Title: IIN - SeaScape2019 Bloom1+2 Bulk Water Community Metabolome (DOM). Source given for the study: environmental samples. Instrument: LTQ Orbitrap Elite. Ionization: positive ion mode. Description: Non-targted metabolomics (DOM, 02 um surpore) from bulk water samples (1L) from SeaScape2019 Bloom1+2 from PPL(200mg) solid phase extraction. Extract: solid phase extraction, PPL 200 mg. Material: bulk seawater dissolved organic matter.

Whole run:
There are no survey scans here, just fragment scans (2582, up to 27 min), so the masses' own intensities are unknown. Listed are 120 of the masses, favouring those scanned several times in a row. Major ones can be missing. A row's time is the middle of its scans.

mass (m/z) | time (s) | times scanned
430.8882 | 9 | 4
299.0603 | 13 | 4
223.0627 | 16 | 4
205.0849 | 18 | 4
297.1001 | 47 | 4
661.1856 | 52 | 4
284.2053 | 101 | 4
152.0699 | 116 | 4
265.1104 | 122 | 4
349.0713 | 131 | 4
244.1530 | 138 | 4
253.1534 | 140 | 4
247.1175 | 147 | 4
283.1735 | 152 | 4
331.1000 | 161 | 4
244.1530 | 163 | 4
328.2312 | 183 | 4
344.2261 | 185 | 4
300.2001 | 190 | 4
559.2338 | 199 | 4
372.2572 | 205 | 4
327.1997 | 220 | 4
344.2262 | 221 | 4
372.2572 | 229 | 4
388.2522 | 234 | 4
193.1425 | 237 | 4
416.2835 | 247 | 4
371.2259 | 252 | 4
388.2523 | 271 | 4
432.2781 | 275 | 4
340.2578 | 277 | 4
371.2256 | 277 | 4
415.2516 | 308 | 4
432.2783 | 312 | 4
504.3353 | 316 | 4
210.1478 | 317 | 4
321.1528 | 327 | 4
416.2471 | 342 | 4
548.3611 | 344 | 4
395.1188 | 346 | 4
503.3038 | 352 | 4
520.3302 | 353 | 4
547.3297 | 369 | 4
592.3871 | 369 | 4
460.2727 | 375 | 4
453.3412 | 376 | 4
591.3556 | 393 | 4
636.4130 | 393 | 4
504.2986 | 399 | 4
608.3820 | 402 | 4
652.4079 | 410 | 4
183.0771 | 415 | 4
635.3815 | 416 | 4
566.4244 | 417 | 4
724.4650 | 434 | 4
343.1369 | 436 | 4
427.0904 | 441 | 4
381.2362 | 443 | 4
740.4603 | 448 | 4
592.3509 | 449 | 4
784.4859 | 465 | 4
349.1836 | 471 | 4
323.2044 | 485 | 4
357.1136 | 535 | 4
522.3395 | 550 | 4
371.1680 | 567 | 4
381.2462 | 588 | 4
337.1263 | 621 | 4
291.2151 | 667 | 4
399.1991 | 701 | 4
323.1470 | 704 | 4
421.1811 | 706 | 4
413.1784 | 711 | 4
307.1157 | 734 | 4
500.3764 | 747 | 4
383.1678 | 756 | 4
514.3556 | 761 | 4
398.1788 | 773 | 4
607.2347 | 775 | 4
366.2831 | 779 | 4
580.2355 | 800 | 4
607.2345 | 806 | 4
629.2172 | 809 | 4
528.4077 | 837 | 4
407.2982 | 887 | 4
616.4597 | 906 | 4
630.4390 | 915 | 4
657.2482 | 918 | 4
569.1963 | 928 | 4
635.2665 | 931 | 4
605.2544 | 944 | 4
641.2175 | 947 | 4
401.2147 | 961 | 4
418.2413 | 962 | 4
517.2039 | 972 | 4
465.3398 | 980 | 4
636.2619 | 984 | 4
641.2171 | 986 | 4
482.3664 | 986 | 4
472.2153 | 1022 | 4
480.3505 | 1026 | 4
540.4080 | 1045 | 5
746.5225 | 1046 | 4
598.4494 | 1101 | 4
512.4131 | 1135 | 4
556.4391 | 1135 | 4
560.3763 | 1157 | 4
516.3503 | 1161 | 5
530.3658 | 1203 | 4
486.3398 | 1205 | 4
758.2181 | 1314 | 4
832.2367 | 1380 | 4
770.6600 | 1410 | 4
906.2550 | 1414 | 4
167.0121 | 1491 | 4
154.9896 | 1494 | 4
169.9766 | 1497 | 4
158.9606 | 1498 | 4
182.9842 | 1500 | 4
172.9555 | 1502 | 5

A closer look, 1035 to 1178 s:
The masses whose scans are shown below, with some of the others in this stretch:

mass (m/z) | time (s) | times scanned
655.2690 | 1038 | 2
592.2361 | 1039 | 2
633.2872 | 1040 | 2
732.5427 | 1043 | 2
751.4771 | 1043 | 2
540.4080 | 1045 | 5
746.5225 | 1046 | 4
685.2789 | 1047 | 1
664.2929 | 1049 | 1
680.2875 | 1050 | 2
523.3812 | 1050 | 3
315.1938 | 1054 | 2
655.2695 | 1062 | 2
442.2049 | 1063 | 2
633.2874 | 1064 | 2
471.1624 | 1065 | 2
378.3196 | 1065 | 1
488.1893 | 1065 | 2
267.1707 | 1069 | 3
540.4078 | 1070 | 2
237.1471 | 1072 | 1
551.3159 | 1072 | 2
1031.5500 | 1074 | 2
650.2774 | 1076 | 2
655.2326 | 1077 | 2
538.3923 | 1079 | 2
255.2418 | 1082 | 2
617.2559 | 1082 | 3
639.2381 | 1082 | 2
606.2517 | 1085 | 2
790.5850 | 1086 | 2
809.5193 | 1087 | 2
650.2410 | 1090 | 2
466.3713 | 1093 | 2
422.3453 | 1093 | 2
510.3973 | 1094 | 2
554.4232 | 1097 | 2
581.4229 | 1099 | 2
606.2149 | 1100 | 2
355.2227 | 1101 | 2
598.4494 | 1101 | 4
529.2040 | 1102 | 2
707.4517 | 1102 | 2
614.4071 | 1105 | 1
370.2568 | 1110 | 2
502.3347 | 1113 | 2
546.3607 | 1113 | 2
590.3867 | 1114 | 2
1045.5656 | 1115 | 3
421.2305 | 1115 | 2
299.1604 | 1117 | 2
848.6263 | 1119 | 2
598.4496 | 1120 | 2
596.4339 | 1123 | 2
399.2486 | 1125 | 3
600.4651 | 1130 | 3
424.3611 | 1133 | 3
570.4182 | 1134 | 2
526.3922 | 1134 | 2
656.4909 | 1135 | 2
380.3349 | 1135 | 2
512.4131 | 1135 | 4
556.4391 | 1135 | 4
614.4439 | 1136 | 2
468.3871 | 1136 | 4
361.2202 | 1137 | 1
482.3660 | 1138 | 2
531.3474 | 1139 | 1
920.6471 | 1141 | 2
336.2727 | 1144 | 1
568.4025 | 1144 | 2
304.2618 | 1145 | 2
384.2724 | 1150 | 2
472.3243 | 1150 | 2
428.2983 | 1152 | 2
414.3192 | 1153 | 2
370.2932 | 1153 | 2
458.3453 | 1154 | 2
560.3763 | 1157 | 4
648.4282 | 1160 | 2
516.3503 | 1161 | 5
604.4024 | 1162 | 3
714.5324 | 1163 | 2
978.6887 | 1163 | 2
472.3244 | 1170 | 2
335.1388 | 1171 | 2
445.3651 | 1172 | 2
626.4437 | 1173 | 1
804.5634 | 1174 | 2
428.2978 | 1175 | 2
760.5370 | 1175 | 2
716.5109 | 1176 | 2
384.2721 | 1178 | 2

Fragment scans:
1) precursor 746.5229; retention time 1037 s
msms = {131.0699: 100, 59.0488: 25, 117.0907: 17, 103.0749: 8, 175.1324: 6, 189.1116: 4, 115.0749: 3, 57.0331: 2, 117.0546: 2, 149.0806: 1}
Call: C36H76NO14+; most likely C36H72O14 as [M+NH4]+. No structure assigned. Class: Organooxygen compounds.
Possible structures for C36H72O14 [M+NH4]+ (probability): CC(O)COC(C)COC(C)COC(C)COC(C)COC(C)COC(C)COC(C)COC(C)COC(C)COC(C)COCCC(=O)O: 0.16; none of these: 0.84
Peak assignments: 175.1324 = C9H19O3+; 131.0699 = C6H11O3+; 117.0907 = C6H13O2+; 103.0749 = C5H11O2+; 59.0488 = C3H7O+

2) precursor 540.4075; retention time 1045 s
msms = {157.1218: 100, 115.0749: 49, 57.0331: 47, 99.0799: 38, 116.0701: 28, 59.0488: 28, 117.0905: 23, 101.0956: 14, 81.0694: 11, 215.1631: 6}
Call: Composition C27H58NO9+; not identified further. Class: Organooxygen compounds.
Peak assignments: 215.1631 = C12H23O3+; 157.1218 = C9H17O2+; 117.0905 = C6H13O2+; 115.0749 = C6H11O2+; 101.0956 = C6H13O+; 99.0799 = C6H11O+; 81.0694 = C6H9+; 59.0488 = C3H7O+; 57.0331 = C3H5O+

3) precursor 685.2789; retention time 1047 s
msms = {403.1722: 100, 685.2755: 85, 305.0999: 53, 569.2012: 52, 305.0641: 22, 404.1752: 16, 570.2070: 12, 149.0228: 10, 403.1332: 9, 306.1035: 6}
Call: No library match. Candidate ion formulas, none certain: C31H45N2O15+ 0.08.

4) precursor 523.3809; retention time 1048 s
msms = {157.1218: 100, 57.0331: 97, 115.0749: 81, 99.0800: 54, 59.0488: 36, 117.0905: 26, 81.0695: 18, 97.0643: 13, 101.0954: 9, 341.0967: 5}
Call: C27H55O9+; most likely C27H54O9 as [M+H]+. No structure assigned. Class: Organooxygen compounds.
Possible structures (probability): PPG (9), CC(O)COC(C)COC(C)COC(C)COC(C)COC(C)COC(C)COC(C)COC(C)CO as [M+H-H2O]+: 0.16; C=CCOCC(C)OCC(C)OCC(C)OCC(C)OCC(C)OCC(C)OCC(C)OCC(C)O as [M+H]+ (in silico): 0.14; C=CCOC(C)COC(C)COC(C)COC(C)COC(C)COC(C)COC(C)COC(C)CO as [M+H]+ (in silico): 0.03; none of these: 0.67
Peak assignments: 157.1218 = C9H17O2+; 117.0905 = C6H13O2+; 115.0749 = C6H11O2+; 101.0954 = C6H13O+; 99.0800 = C6H11O+; 97.0643 = C6H9O+; 81.0695 = C6H9+; 59.0488 = C3H7O+; 57.0331 = C3H5O+

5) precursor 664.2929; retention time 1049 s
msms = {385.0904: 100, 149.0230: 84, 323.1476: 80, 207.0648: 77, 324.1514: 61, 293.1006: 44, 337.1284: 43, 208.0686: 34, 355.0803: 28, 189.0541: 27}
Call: Best ion formula, uncertain: C33H46NO13+.
Peak assignments: 385.0904 = C20H17O8+; 355.0803 = C19H15O7+; 337.1284 = C17H21O7+; 323.1476 = C17H23O6+; 293.1006 = C15H17O6+; 207.0648 = C11H11O4+; 189.0541 = C11H9O3+; 149.0230 = C8H5O3+

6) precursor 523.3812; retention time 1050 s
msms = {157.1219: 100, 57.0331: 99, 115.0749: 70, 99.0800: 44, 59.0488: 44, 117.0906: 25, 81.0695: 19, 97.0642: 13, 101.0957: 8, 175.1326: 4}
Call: C27H55O9+; most likely C27H54O9 as [M+H]+. No structure assigned. Class: Organooxygen compounds.
Possible structures (probability): PPG (9), CC(O)COC(C)COC(C)COC(C)COC(C)COC(C)COC(C)COC(C)COC(C)CO as [M+H-H2O]+: 0.16; C=CCOCC(C)OCC(C)OCC(C)OCC(C)OCC(C)OCC(C)OCC(C)OCC(C)O as [M+H]+ (in silico): 0.14; C=CCOC(C)COC(C)COC(C)COC(C)COC(C)COC(C)COC(C)COC(C)CO as [M+H]+ (in silico): 0.03; none of these: 0.67
Peak assignments: 175.1326 = C9H19O3+; 157.1219 = C9H17O2+; 117.0906 = C6H13O2+; 115.0749 = C6H11O2+; 101.0957 = C6H13O+; 99.0800 = C6H11O+; 97.0642 = C6H9O+; 81.0695 = C6H9+; 59.0488 = C3H7O+; 57.0331 = C3H5O+

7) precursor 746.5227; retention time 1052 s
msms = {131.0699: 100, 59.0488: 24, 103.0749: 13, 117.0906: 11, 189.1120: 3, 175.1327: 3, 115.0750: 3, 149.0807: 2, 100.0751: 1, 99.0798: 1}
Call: C36H76NO14+; most likely C36H72O14 as [M+NH4]+. No structure assigned. Class: Organooxygen compounds.
Possible structures for C36H72O14 [M+NH4]+ (probability): CC(O)COC(C)COC(C)COC(C)COC(C)COC(C)COC(C)COC(C)COC(C)COC(C)COC(C)COCCC(=O)O: 0.16; none of these: 0.84
Peak assignments: 131.0699 = C6H11O3+; 117.0906 = C6H13O2+; 103.0749 = C5H11O2+; 59.0488 = C3H7O+

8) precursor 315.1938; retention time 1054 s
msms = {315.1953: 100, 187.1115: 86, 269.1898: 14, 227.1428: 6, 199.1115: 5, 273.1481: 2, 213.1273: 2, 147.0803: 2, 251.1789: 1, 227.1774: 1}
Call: [M+H]+ of 1,4a-dimethyl-9-oxo-7-propan-2-yl-3,4,10,10a-tetrahydro-2H-phenanthrene-1-carboxylic acid (C20H26O3); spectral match. c1cc(C(C)C)cc2c1C1(C)CCCC(C)(C(=O)O)C1CC2=O. (Lipids and lipid-like molecules / Prenol lipids).
Peak assignments: 315.1953 = precursor; 273.1481 = C17H21O3+; 269.1898 = C19H25O+; 251.1789 = C19H23+; 227.1428 = C16H19O+; 213.1273 = C15H17O+; 199.1115 = C14H15O+; 187.1115 = C13H15O+; 147.0803 = C10H11O+

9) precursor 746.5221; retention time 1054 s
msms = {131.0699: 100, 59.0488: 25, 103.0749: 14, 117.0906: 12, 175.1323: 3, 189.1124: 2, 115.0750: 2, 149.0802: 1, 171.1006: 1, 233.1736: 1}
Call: C36H76NO14+; most likely C36H72O14 as [M+NH4]+. No structure assigned. Class: Organooxygen compounds.
Possible structures for C36H72O14 [M+NH4]+ (probability): CC(O)COC(C)COC(C)COC(C)COC(C)COC(C)COC(C)COC(C)COC(C)COC(C)COC(C)COCCC(=O)O: 0.16; none of these: 0.84
Peak assignments: 131.0699 = C6H11O3+; 117.0906 = C6H13O2+; 103.0749 = C5H11O2+; 59.0488 = C3H7O+

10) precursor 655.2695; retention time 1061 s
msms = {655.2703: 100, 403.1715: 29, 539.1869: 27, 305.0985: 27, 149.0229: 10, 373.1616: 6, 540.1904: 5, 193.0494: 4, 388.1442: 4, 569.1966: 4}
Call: C33H44NaO12+; most likely C33H44O12 as [M+Na]+. No structure assigned.
Peak assignments: 655.2703 = precursor; 569.1966 = C28H34NaO11+; 539.1869 = C27H32NaO10+; 403.1715 = C20H28NaO7+; 373.1616 = C19H26NaO6+; 305.0985 = C14H18NaO6+; 193.0494 = C10H9O4+; 149.0229 = C8H5O3+

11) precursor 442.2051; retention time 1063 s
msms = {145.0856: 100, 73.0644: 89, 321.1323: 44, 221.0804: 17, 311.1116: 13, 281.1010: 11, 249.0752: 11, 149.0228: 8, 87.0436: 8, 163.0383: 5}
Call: C21H32NO9+; most likely C21H28O9 as [M+NH4]+. No structure assigned.
Peak assignments: 321.1323 = C17H21O6+; 311.1116 = C15H19O7+; 281.1010 = C14H17O6+; 249.0752 = C13H13O5+; 221.0804 = C12H13O4+; 163.0383 = C9H7O3+; 149.0228 = C8H5O3+; 145.0856 = C7H13O3+; 87.0436 = C4H7O2+; 73.0644 = C4H9O+

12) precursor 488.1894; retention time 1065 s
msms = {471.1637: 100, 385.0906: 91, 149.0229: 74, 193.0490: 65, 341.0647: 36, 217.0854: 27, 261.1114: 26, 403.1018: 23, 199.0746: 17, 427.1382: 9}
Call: C25H30NO9+; most likely C25H26O9 as [M+NH4]+. No structure assigned.
Peak assignments: 471.1637 = C25H27O9+; 427.1382 = C23H23O8+; 403.1018 = C20H19O9+; 385.0906 = C20H17O8+; 341.0647 = C18H13O7+; 261.1114 = C15H17O4+; 217.0854 = C13H13O3+; 199.0746 = C13H11O2+; 193.0490 = C10H9O4+; 149.0229 = C8H5O3+

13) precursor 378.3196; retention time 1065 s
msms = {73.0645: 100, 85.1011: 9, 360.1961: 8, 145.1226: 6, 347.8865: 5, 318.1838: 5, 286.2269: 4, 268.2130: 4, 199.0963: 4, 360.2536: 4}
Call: Best ion formula, uncertain: C20H44NO5+.
Peak assignments: 145.1226 = C8H17O2+; 85.1011 = C6H13+; 73.0645 = C4H9O+

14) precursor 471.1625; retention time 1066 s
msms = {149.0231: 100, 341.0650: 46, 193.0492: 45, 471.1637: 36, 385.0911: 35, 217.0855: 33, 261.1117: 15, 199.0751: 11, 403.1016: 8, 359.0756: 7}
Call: Elutes with scan 12, and the two masses fit one molecule, C25H26O9, as [M+NH4]+ there and [M+H]+ here. The ion is then C25H27O9+.
Peak assignments: 471.1637 = precursor; 403.1016 = C20H19O9+; 385.0911 = C20H17O8+; 359.0756 = C18H15O8+; 341.0650 = C18H13O7+; 261.1117 = C15H17O4+; 217.0855 = C13H13O3+; 199.0751 = C13H11O2+; 193.0492 = C10H9O4+; 149.0231 = C8H5O3+

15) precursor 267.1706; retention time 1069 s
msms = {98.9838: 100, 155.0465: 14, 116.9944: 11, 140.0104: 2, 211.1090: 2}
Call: [M+H]+ of C12H27O4P: Tributyl phosphate, CCCCOP(=O)(OCCCC)OCCCC. Class: Organic phosphoric acids and derivatives.
Possible structures for C12H27O4P [M+H]+ (probability): Tributyl phosphate, CCCCOP(=O)(OCCCC)OCCCC: 0.90; none of these: 0.10
Peak assignments: 155.0465 = C4H12O4P+; 98.9838 = H4O4P+

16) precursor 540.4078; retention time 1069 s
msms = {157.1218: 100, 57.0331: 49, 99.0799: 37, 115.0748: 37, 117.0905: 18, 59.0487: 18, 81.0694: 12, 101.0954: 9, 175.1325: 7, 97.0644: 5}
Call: C27H58NO9+; most likely C27H54O9 as [M+NH4]+. No structure assigned. Class: Organooxygen compounds.
Possible structures for C27H54O9 [M+NH4]+ (probability): C=CCOCC(C)OCC(C)OCC(C)OCC(C)OCC(C)OCC(C)OCC(C)OCC(C)O (in silico): 0.19; C=CCOC(C)COC(C)COC(C)COC(C)COC(C)COC(C)COC(C)COC(C)CO (in silico): 0.03; none of these: 0.78
Peak assignments: 175.1325 = C9H19O3+; 157.1218 = C9H17O2+; 117.0905 = C6H13O2+; 115.0748 = C6H11O2+; 101.0954 = C6H13O+; 99.0799 = C6H11O+; 97.0644 = C6H9O+; 81.0694 = C6H9+; 59.0487 = C3H7O+; 57.0331 = C3H5O+

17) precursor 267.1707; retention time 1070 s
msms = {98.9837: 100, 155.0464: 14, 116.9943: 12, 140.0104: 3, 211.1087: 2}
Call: [M+H]+ of C12H27O4P: Tributyl phosphate, CCCCOP(=O)(OCCCC)OCCCC. Class: Organic phosphoric acids and derivatives.
Possible structures for C12H27O4P [M+H]+ (probability): Tributyl phosphate, CCCCOP(=O)(OCCCC)OCCCC: 0.90; none of these: 0.10
Peak assignments: 155.0464 = C4H12O4P+; 98.9837 = H4O4P+

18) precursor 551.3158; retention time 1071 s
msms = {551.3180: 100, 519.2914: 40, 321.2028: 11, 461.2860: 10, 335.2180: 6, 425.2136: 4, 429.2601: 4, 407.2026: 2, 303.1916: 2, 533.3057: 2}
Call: C28H48NaO9+; most likely C28H48O9 as [M+Na]+. No structure assigned.
Peak assignments: 551.3180 = precursor; 533.3057 = C28H46NaO8+; 519.2914 = C27H44NaO8+; 461.2860 = C25H42NaO6+; 429.2601 = C24H38NaO5+; 425.2136 = C20H34NaO8+; 407.2026 = C20H32NaO7+; 335.2180 = C18H32NaO4+; 321.2028 = C17H30NaO4+; 303.1916 = C17H28NaO3+

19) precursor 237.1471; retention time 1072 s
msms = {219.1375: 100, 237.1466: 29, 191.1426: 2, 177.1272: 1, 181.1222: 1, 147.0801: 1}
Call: C14H21O3+; most likely C14H20O3 as [M+H]+. No structure assigned.
Possible structures for C14H20O3 [M+H]+ (probability): 4-(1-adamantyl)-4-oxobutanoic acid, O=C(O)CCC(=O)C12CC3CC(CC(C3)C1)C2: 0.07; Cc1c2oc(c1C)CCC(=O)OCCCCC2: 0.03; none of these: 0.90
Peak assignments: 237.1466 = precursor; 219.1375 = C14H19O2+

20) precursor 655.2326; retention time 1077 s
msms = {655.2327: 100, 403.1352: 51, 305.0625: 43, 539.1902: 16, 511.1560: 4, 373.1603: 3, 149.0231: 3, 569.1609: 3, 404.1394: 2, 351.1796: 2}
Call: C32H40NaO13+; most likely C32H40O13 as [M+Na]+. No structure assigned.
Peak assignments: 655.2327 = precursor; 569.1609 = C27H30NaO12+; 539.1902 = C29H31O10+; 403.1352 = C19H24NaO8+; 373.1603 = C19H26NaO6+; 351.1796 = C19H27O6+; 305.0625 = C13H14NaO7+; 149.0231 = C8H5O3+

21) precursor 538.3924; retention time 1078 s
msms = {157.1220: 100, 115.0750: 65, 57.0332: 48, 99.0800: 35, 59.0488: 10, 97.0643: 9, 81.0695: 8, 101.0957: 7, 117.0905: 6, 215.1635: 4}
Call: C27H56NO9+; most likely C27H52O9 as [M+NH4]+. No structure assigned. Class: Organooxygen compounds.
Peak assignments: 215.1635 = C12H23O3+; 157.1220 = C9H17O2+; 117.0905 = C6H13O2+; 115.0750 = C6H11O2+; 101.0957 = C6H13O+; 99.0800 = C6H11O+; 97.0643 = C6H9O+; 81.0695 = C6H9+; 59.0488 = C3H7O+; 57.0332 = C3H5O+

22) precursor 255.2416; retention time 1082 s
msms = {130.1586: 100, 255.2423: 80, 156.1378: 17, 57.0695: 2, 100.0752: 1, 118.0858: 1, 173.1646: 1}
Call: C15H31N2O+; most likely C15H30N2O as [M+H]+. No structure assigned. Class: Organic carbonic acids and derivatives.
Possible structures for C15H30N2O [M+H]+ (probability): 1,1-dibutyl-3-cyclohexylurea, CCCCN(CCCC)C(=O)NC1CCCCC1: 0.32; 3-cyclohexyl-1,1-bis(2-methylpropyl)urea, CC(C)CN(CC(C)C)C(=O)NC1CCCCC1: 0.17; none of these: 0.51
Peak assignments: 255.2423 = precursor; 156.1378 = C9H18NO+; 130.1586 = C8H20N+

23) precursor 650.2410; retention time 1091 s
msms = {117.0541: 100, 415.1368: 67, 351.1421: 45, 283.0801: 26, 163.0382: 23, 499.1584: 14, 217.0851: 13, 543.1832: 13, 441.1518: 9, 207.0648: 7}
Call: C31H40NO14+; most likely C31H36O14 as [M+NH4]+. No structure assigned.
Peak assignments: 543.1832 = C28H31O11+; 499.1584 = C26H27O10+; 441.1518 = C24H25O8+; 415.1368 = C22H23O8+; 351.1421 = C18H23O7+; 283.0801 = C13H15O7+; 217.0851 = C13H13O3+; 207.0648 = C11H11O4+; 163.0382 = C9H7O3+; 117.0541 = C5H9O3+

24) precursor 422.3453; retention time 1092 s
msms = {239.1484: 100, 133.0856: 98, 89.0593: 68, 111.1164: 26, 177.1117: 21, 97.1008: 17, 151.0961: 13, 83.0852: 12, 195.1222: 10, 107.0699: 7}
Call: C22H48NO6+; most likely C22H44O6 as [M+NH4]+. No structure assigned. Class: Organooxygen compounds.
Possible structures for C22H44O6 [M+NH4]+ (probability): CCCCCCC=CCCCCOCCOCCOCCOCCOCCO (in silico): 0.14; none of these: 0.86
Peak assignments: 239.1484 = C10H23O6+; 195.1222 = C8H19O5+; 151.0961 = C6H15O4+; 111.1164 = C8H15+; 107.0699 = C4H11O3+; 97.1008 = C7H13+; 83.0852 = C6H11+

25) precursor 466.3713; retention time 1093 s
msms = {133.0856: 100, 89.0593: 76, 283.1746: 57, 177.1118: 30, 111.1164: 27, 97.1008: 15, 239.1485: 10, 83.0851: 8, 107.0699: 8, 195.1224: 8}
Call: C24H52NO7+; most likely C24H48O7 as [M+NH4]+. No structure assigned. Class: Organooxygen compounds.
Possible structures for C24H48O7 [M+NH4]+ (probability): CCCCCCCCCCC=COCCOCCOCCOCCOCCOCCO (in silico): 0.08; OCCOCCOCCOCCOCCOCCOC1CCCCCCCCCCC1 (in silico): 0.05; none of these: 0.87
Peak assignments: 283.1746 = C12H27O7+; 239.1485 = C10H23O6+; 195.1224 = C8H19O5+; 111.1164 = C8H15+; 107.0699 = C4H11O3+; 97.1008 = C7H13+; 83.0851 = C6H11+

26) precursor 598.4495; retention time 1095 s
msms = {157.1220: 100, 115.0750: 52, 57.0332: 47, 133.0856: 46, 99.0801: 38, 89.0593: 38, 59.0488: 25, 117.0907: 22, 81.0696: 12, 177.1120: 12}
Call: C30H64NO10+; most likely C30H60O10 as [M+NH4]+. No structure assigned. Class: Organooxygen compounds.
Possible structures for C30H60O10 [M+NH4]+ (probability): C=CCOCC(C)OCC(C)OCC(C)OCC(C)OCC(C)OCC(C)OCC(C)OCC(C)OCC(C)O (in silico): 0.18; C=CCOC(C)COC(C)COC(C)COC(C)COC(C)COC(C)COC(C)COC(C)COC(C)CO (in silico): 0.05; none of these: 0.77
Peak assignments: 177.1120 = C8H17O4+; 157.1220 = C9H17O2+; 133.0856 = C6H13O3+; 117.0907 = C6H13O2+; 115.0750 = C6H11O2+; 99.0801 = C6H11O+; 89.0593 = C4H9O2+; 81.0696 = C6H9+; 59.0488 = C3H7O+; 57.0332 = C3H5O+

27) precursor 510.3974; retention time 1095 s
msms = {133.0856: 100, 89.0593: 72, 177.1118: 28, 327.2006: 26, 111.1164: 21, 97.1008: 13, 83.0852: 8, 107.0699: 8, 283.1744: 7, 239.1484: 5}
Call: C26H56NO8+; most likely C26H52O8 as [M+NH4]+. No structure assigned. Class: Organooxygen compounds.
Possible structures for C26H52O8 [M+NH4]+ (probability): CCCCCCCCC=CCCOCCOCCOCCOCCOCCOCCOCCO (in silico): 0.12; 2-decyl-1,4,7,10,13,16,19,22-octaoxacyclotetracosane, CCCCCCCCCCC1COCCOCCOCCOCCOCCOCCOCCO1: 0.05; none of these: 0.83
Peak assignments: 327.2006 = C14H31O8+; 283.1744 = C12H27O7+; 239.1484 = C10H23O6+; 177.1118 = C8H17O4+; 133.0856 = C6H13O3+; 111.1164 = C8H15+; 107.0699 = C4H11O3+; 97.1008 = C7H13+; 89.0593 = C4H9O2+; 83.0852 = C6H11+

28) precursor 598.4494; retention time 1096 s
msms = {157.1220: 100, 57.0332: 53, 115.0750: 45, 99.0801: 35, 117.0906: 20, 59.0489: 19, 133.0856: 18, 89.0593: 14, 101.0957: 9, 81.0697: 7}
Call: C30H64NO10+; most likely C30H60O10 as [M+NH4]+. No structure assigned. Class: Organooxygen compounds.
Possible structures for C30H60O10 [M+NH4]+ (probability): C=CCOCC(C)OCC(C)OCC(C)OCC(C)OCC(C)OCC(C)OCC(C)OCC(C)OCC(C)O (in silico): 0.18; C=CCOC(C)COC(C)COC(C)COC(C)COC(C)COC(C)COC(C)COC(C)COC(C)CO (in silico): 0.05; none of these: 0.77
Peak assignments: 157.1220 = C9H17O2+; 133.0856 = C6H13O3+; 117.0906 = C6H13O2+; 115.0750 = C6H11O2+; 101.0957 = C6H13O+; 99.0801 = C6H11O+; 89.0593 = C4H9O2+; 81.0697 = C6H9+; 59.0489 = C3H7O+; 57.0332 = C3H5O+

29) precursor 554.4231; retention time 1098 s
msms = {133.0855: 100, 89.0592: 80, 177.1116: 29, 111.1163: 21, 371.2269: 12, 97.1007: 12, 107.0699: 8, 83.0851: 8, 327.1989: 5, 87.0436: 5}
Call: C28H60NO9+; most likely C28H56O9 as [M+NH4]+. No structure assigned. Class: Organooxygen compounds.
Possible structures for C28H56O9 [M+NH4]+ (probability): CCCCCCC=CCCCCOCCOCCOCCOCCOCCOCCOCCOCCO: 0.27; OCCOCCOCCOCCOCCOCCOCCOCCOC1CCCCCCCCCCC1 (in silico): 0.09; none of these: 0.64
Peak assignments: 371.2269 = C16H35O9+; 327.1989 = C14H31O8+; 177.1116 = C8H17O4+; 133.0855 = C6H13O3+; 111.1163 = C8H15+; 107.0699 = C4H11O3+; 97.1007 = C7H13+; 89.0592 = C4H9O2+; 87.0436 = C4H7O2+; 83.0851 = C6H11+

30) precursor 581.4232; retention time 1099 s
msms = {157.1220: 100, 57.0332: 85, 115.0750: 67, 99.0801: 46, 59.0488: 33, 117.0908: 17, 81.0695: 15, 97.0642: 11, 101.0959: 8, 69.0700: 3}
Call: Comes out with scan 26, and together they fit one molecule, C30H60O10, as [M+NH4]+ there and [M+H]+ here. So this ion is probably C30H61O10+.
Peak assignments: 157.1220 = C9H17O2+; 117.0908 = C6H13O2+; 115.0750 = C6H11O2+; 101.0959 = C6H13O+; 99.0801 = C6H11O+; 97.0642 = C6H9O+; 81.0695 = C6H9+; 59.0488 = C3H7O+; 57.0332 = C3H5O+

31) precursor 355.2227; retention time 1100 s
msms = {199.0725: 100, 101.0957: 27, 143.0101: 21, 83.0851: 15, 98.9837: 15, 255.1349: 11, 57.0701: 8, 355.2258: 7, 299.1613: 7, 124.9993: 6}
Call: C16H36O6P+; most likely C16H35O6P as [M+H]+. No structure assigned. Class: Organic phosphoric acids and derivatives.
Possible structures for C16H35O6P [M+H]+ (probability): CCCCOCCOP(=O)(OCCCC)OCCOCCCC (in silico): 0.22; none of these: 0.78
Peak assignments: 355.2258 = precursor; 299.1613 = C12H28O6P+; 255.1349 = C10H24O5P+; 199.0725 = C6H16O5P+; 143.0101 = C2H8O5P+; 124.9993 = C2H6O4P+; 101.0957 = C6H13O+; 98.9837 = H4O4P+; 83.0851 = C6H11+; 57.0701 = C4H9+

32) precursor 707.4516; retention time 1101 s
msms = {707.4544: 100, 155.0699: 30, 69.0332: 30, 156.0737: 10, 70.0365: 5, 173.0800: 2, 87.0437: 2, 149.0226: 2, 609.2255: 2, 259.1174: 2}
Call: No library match. No formula scored well. Low-mass fragments fit 155.0699 C8H11O3+, 87.0437 C4H7O2+, 69.0332 C4H5O+.

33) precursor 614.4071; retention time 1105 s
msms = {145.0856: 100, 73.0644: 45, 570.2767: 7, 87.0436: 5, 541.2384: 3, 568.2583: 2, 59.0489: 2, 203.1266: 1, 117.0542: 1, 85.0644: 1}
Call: C29H60NO12+; most likely C29H56O12 as [M+NH4]+. No structure assigned.
Peak assignments: 145.0856 = C7H13O3+; 87.0436 = C4H7O2+; 73.0644 = C4H9O+

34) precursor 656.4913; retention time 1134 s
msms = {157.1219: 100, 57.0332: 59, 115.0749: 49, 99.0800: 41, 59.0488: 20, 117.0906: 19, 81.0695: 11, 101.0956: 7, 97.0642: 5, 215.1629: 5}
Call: C33H70NO11+; most likely C33H66O11 as [M+NH4]+. No structure assigned. Class: Organooxygen compounds.
Possible structures for C33H66O11 [M+NH4]+ (probability): C=CCOCC(C)OCC(C)OCC(C)OCC(C)OCC(C)OCC(C)OCC(C)OCC(C)OCC(C)OCC(C)O (in silico): 0.10; C=CCOC(C)COC(C)COC(C)COC(C)COC(C)COC(C)COC(C)COC(C)COC(C)COC(C)CO (in silico): 0.08; CCC(C)(C)C(=O)OCC(C)OCC(C)OCC(C)OCC(C)OCC(C)OCC(C)OCC(C)OCC(C)OCC(C)O: 0.03; C=CCOCCCOCCCOCCCOCCCOCCCOCCCOCCCOCCCOCCCOCC(C)O: 0.03; none of these: 0.76
Peak assignments: 215.1629 = C12H23O3+; 157.1219 = C9H17O2+; 117.0906 = C6H13O2+; 115.0749 = C6H11O2+; 101.0956 = C6H13O+; 99.0800 = C6H11O+; 97.0642 = C6H9O+; 81.0695 = C6H9+; 59.0488 = C3H7O+; 57.0332 = C3H5O+

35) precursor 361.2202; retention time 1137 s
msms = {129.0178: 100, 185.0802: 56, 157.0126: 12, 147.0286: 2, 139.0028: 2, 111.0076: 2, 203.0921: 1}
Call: [M+H]+ of Tributyl citrate (C18H32O7); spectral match. CCCCOC(=O)CC(O)(CC(=O)OCCCC)C(=O)OCCCC. Belongs to Carboxylic acids and derivatives.
Peak assignments: 185.0802 = C9H13O4+; 157.0126 = C6H5O5+; 129.0178 = C5H5O4+; 111.0076 = C5H3O3+

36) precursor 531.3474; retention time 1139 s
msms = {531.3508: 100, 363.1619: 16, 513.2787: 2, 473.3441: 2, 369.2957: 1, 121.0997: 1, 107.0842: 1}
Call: C26H52NaO9+; most likely C26H52O9 as [M+Na]+. No structure assigned. A better scan would help confirm this.
Peak assignments: 531.3508 = precursor; 369.2957 = C20H42NaO4+; 363.1619 = C14H28NaO9+

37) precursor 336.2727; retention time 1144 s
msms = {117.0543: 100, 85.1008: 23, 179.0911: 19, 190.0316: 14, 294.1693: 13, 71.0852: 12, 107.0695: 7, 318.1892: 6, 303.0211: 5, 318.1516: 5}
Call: C17H38NO5+; most likely C17H34O5 as [M+NH4]+. No structure assigned.
Possible structures for C17H34O5 [M+NH4]+ (probability): methyl 2-[2-(2-decoxyethoxy)ethoxy]acetate, CCCCCCCCCCOCCOCCOCC(=O)OC: 0.35; none of these: 0.65
Peak assignments: 179.0911 = C7H15O5+; 117.0543 = C5H9O3+; 107.0695 = C4H11O3+; 85.1008 = C6H13+; 71.0852 = C5H11+

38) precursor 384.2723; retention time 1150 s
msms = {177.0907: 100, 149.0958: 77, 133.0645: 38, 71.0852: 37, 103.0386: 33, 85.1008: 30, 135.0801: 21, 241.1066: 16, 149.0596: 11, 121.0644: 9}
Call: Composition C21H38NO5+; not identified further.
Peak assignments: 241.1066 = C12H17O5+; 177.0907 = C11H13O2+; 149.0958 = C10H13O+; 149.0596 = C9H9O2+; 135.0801 = C9H11O+; 133.0645 = C9H9O+; 121.0644 = C8H9O+; 103.0386 = C4H7O3+; 85.1008 = C6H13+; 71.0852 = C5H11+

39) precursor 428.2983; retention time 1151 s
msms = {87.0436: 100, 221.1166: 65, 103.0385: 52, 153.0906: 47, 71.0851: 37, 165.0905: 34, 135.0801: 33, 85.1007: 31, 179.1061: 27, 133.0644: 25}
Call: Composition C23H42NO6+; not identified further.
Peak assignments: 221.1166 = C13H17O3+; 179.1061 = C11H15O2+; 165.0905 = C10H13O2+; 153.0906 = C9H13O2+; 135.0801 = C9H11O+; 133.0644 = C9H9O+; 103.0385 = C4H7O3+; 87.0436 = C4H7O2+; 85.1007 = C6H13+; 71.0851 = C5H11+

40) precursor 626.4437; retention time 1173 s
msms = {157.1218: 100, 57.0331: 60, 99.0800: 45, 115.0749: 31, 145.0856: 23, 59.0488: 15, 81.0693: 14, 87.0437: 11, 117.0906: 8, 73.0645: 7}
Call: C31H64NO11+; most likely C31H60O11 as [M+NH4]+. No structure assigned.
Peak assignments: 157.1218 = C9H17O2+; 145.0856 = C7H13O3+; 117.0906 = C6H13O2+; 115.0749 = C6H11O2+; 99.0800 = C6H11O+; 87.0437 = C4H7O2+; 81.0693 = C6H9+; 73.0645 = C4H9O+; 59.0488 = C3H7O+; 57.0331 = C3H5O+

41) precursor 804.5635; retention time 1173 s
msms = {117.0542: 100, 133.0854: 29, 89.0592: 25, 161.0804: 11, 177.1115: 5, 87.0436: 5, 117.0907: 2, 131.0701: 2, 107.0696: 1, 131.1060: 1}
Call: Best ion formula, uncertain: C39H82NO15+.
Peak assignments: 177.1115 = C8H17O4+; 161.0804 = C7H13O4+; 133.0854 = C6H13O3+; 117.0542 = C5H9O3+; 89.0592 = C4H9O2+; 87.0436 = C4H7O2+

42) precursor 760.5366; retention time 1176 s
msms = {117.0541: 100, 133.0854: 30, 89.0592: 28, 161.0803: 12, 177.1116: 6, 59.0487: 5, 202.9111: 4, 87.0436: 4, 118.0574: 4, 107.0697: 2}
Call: Tentatively CCCCCCCCCCCCOCCOCCOCCOCCOCCOCCOCCOCCOCCOCCOCCOCC(=O)OC or a related isomer (C37H74O14, [M+NH4]+). Class: Carboxylic acids and derivatives.
Possible structures for C37H74O14 [M+NH4]+ (probability): CCCCCCCCCCCCOCCOCCOCCOCCOCCOCCOCCOCCOCCOCCOCCOCC(=O)OC: 0.31; none of these: 0.69
Peak assignments: 177.1116 = C8H17O4+; 161.0803 = C7H13O4+; 133.0854 = C6H13O3+; 117.0541 = C5H9O3+; 89.0592 = C4H9O2+; 59.0487 = C3H7O+

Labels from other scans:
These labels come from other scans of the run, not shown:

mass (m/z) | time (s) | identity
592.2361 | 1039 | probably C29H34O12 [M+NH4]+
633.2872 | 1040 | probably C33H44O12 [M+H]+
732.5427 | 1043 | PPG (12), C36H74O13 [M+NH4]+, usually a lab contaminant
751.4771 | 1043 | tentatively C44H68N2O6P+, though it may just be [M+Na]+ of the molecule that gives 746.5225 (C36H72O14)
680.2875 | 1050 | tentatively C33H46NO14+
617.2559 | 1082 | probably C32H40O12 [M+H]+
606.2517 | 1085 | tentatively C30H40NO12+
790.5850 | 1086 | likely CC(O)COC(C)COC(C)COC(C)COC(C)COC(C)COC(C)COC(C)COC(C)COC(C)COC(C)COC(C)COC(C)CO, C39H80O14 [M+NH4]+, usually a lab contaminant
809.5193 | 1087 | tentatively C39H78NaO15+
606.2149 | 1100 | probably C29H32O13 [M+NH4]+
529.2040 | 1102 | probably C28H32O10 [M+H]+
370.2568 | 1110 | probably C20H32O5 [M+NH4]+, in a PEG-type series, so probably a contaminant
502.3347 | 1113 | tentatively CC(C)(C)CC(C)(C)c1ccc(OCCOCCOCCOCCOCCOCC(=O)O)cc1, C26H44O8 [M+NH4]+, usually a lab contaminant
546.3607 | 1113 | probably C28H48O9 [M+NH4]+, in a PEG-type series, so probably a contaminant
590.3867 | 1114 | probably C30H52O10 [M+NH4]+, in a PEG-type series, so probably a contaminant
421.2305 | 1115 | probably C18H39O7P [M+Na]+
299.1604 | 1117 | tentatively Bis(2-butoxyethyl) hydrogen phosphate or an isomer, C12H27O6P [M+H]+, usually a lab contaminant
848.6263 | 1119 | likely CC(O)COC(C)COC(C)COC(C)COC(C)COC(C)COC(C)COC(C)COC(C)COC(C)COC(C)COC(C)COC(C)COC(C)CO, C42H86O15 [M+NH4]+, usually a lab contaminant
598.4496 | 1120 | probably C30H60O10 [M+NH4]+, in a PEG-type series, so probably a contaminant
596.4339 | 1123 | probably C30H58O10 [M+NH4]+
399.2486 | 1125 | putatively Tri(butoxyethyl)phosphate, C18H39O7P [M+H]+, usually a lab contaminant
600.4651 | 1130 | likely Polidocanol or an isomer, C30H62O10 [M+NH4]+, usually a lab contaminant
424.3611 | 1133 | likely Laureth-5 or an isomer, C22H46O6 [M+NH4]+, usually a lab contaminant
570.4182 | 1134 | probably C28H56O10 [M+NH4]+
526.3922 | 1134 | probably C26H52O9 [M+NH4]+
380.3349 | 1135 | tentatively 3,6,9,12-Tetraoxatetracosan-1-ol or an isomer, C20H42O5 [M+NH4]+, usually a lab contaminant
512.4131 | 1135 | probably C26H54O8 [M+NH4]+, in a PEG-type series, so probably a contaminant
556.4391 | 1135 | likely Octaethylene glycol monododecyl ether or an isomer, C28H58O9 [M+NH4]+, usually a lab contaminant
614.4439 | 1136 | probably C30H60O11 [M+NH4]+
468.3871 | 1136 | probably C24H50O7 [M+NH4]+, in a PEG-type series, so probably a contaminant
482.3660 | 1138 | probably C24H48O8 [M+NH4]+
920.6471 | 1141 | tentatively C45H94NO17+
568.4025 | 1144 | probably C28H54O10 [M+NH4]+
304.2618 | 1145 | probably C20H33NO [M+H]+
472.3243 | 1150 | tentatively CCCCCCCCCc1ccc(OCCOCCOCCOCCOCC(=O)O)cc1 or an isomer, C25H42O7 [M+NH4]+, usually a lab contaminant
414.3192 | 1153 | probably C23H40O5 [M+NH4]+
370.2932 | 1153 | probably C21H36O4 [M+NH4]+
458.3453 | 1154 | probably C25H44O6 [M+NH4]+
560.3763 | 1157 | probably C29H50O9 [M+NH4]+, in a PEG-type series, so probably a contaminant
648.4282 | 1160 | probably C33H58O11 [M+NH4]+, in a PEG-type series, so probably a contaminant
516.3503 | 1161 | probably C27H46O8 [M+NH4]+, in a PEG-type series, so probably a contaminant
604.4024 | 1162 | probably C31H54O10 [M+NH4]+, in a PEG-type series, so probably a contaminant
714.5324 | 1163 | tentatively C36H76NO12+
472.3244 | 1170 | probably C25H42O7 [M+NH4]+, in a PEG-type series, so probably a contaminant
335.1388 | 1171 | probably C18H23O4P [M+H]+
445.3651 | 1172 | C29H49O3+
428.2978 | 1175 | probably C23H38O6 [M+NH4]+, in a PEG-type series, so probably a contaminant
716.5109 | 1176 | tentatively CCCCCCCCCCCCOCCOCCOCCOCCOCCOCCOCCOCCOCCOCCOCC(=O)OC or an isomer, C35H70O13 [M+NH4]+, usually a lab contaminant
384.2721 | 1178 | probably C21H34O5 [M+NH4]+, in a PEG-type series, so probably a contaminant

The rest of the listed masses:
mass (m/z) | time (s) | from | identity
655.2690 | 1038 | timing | probably [M+Na]+ of the molecule that gives 633.2872 (C33H44O12)
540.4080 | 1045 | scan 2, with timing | probably [M+NH4]+ of the molecule that gives 523.3812 (C27H54O9)
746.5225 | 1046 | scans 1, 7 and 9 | probably C36H72O14 [M+NH4]+
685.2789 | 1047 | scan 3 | unknown
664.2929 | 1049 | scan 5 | tentatively C33H46NO13+
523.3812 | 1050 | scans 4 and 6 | probably C27H54O9 [M+H]+
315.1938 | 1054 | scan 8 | putatively 1,4a-dimethyl-9-oxo-7-propan-2-yl-3,4,10,10a-tetrahydro-2H-phenanthrene-1-carboxylic acid, C20H26O3 [M+H]+
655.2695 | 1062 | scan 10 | probably C33H44O12 [M+Na]+
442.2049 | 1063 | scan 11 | probably C21H28O9 [M+NH4]+
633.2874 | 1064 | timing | probably [M+H]+ of the molecule that gives 655.2695 (C33H44O12)
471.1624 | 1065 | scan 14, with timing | probably [M+H]+ of the molecule that gives 488.1893 (C25H26O9)
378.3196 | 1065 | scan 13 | tentatively C20H44NO5+, in a PEG-type series, so probably a contaminant
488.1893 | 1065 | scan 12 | probably C25H26O9 [M+NH4]+
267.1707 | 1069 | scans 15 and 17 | Tributyl phosphate, C12H27O4P [M+H]+, usually a lab contaminant
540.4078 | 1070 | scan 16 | probably C27H54O9 [M+NH4]+
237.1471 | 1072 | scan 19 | probably C14H20O3 [M+H]+
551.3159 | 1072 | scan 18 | probably C28H48O9 [M+Na]+
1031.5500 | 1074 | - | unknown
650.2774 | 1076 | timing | probably [M+NH4]+ of the molecule that gives 655.2326 (C32H40O13)
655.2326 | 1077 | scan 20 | probably C32H40O13 [M+Na]+
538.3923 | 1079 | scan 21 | probably C27H52O9 [M+NH4]+
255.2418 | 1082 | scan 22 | probably C15H30N2O [M+H]+
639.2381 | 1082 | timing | probably [M+Na]+ of the molecule that gives 617.2559 (C32H40O12)
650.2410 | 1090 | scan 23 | probably C31H36O14 [M+NH4]+
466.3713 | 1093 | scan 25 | probably C24H48O7 [M+NH4]+, in a PEG-type series, so probably a contaminant
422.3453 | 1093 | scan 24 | probably C22H44O6 [M+NH4]+, in a PEG-type series, so probably a contaminant
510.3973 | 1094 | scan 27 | probably C26H52O8 [M+NH4]+, in a PEG-type series, so probably a contaminant
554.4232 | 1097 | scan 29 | probably C28H56O9 [M+NH4]+, in a PEG-type series, so probably a contaminant
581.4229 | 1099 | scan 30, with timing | probably [M+H]+ of the molecule that gives 598.4494 (C30H60O10), in a PEG-type series, so probably a contaminant
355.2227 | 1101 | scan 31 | probably C16H35O6P [M+H]+
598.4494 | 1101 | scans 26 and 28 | probably C30H60O10 [M+NH4]+, in a PEG-type series, so probably a contaminant
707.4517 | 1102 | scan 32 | unknown
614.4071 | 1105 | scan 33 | probably C29H56O12 [M+NH4]+
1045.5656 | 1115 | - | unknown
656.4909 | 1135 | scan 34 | probably C33H66O11 [M+NH4]+
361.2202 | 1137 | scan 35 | putatively Tributyl citrate, C18H32O7 [M+H]+, usually a lab contaminant
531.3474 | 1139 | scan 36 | probably C26H52O9 [M+Na]+
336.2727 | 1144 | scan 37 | probably C17H34O5 [M+NH4]+
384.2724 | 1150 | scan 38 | C21H38NO5+, in a PEG-type series, so probably a contaminant
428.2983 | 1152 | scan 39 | C23H42NO6+, in a PEG-type series, so probably a contaminant
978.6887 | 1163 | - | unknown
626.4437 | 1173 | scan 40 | probably C31H60O11 [M+NH4]+
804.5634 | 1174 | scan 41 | tentatively C39H82NO15+, in a PEG-type series, so probably a contaminant
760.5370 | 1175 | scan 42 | tentatively CCCCCCCCCCCCOCCOCCOCCOCCOCCOCCOCCOCCOCCOCCOCCOCC(=O)OC or an isomer, C37H74O14 [M+NH4]+, usually a lab contaminant

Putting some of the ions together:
- At 1040 s, 2 masses probably come from one molecule, C33H44O12: 633.2872 [M+H]+ and 655.2690 [M+Na]+.
- At 1050 s, 2 masses probably come from one molecule, C27H54O9: 523.3812 [M+H]+ and 540.4080 [M+NH4]+.
- At 1062 s, 2 masses probably come from one molecule, C33H44O12: 655.2695 [M+Na]+ and 633.2874 [M+H]+.
- At 1065 s, 2 masses probably come from one molecule, C25H26O9: 488.1893 [M+NH4]+ and 471.1624 [M+H]+.
- At 1077 s, 2 masses probably come from one molecule, C32H40O13: 655.2326 [M+Na]+ and 650.2774 [M+NH4]+.
- At 1082 s, 2 masses probably come from one molecule, C32H40O12: 617.2559 [M+H]+ and 639.2381 [M+Na]+.
- At 1101 s, 2 masses probably come from one molecule, C30H60O10, in a PEG-type series, so probably a contaminant: 598.4494 [M+NH4]+ and 581.4229 [M+H]+.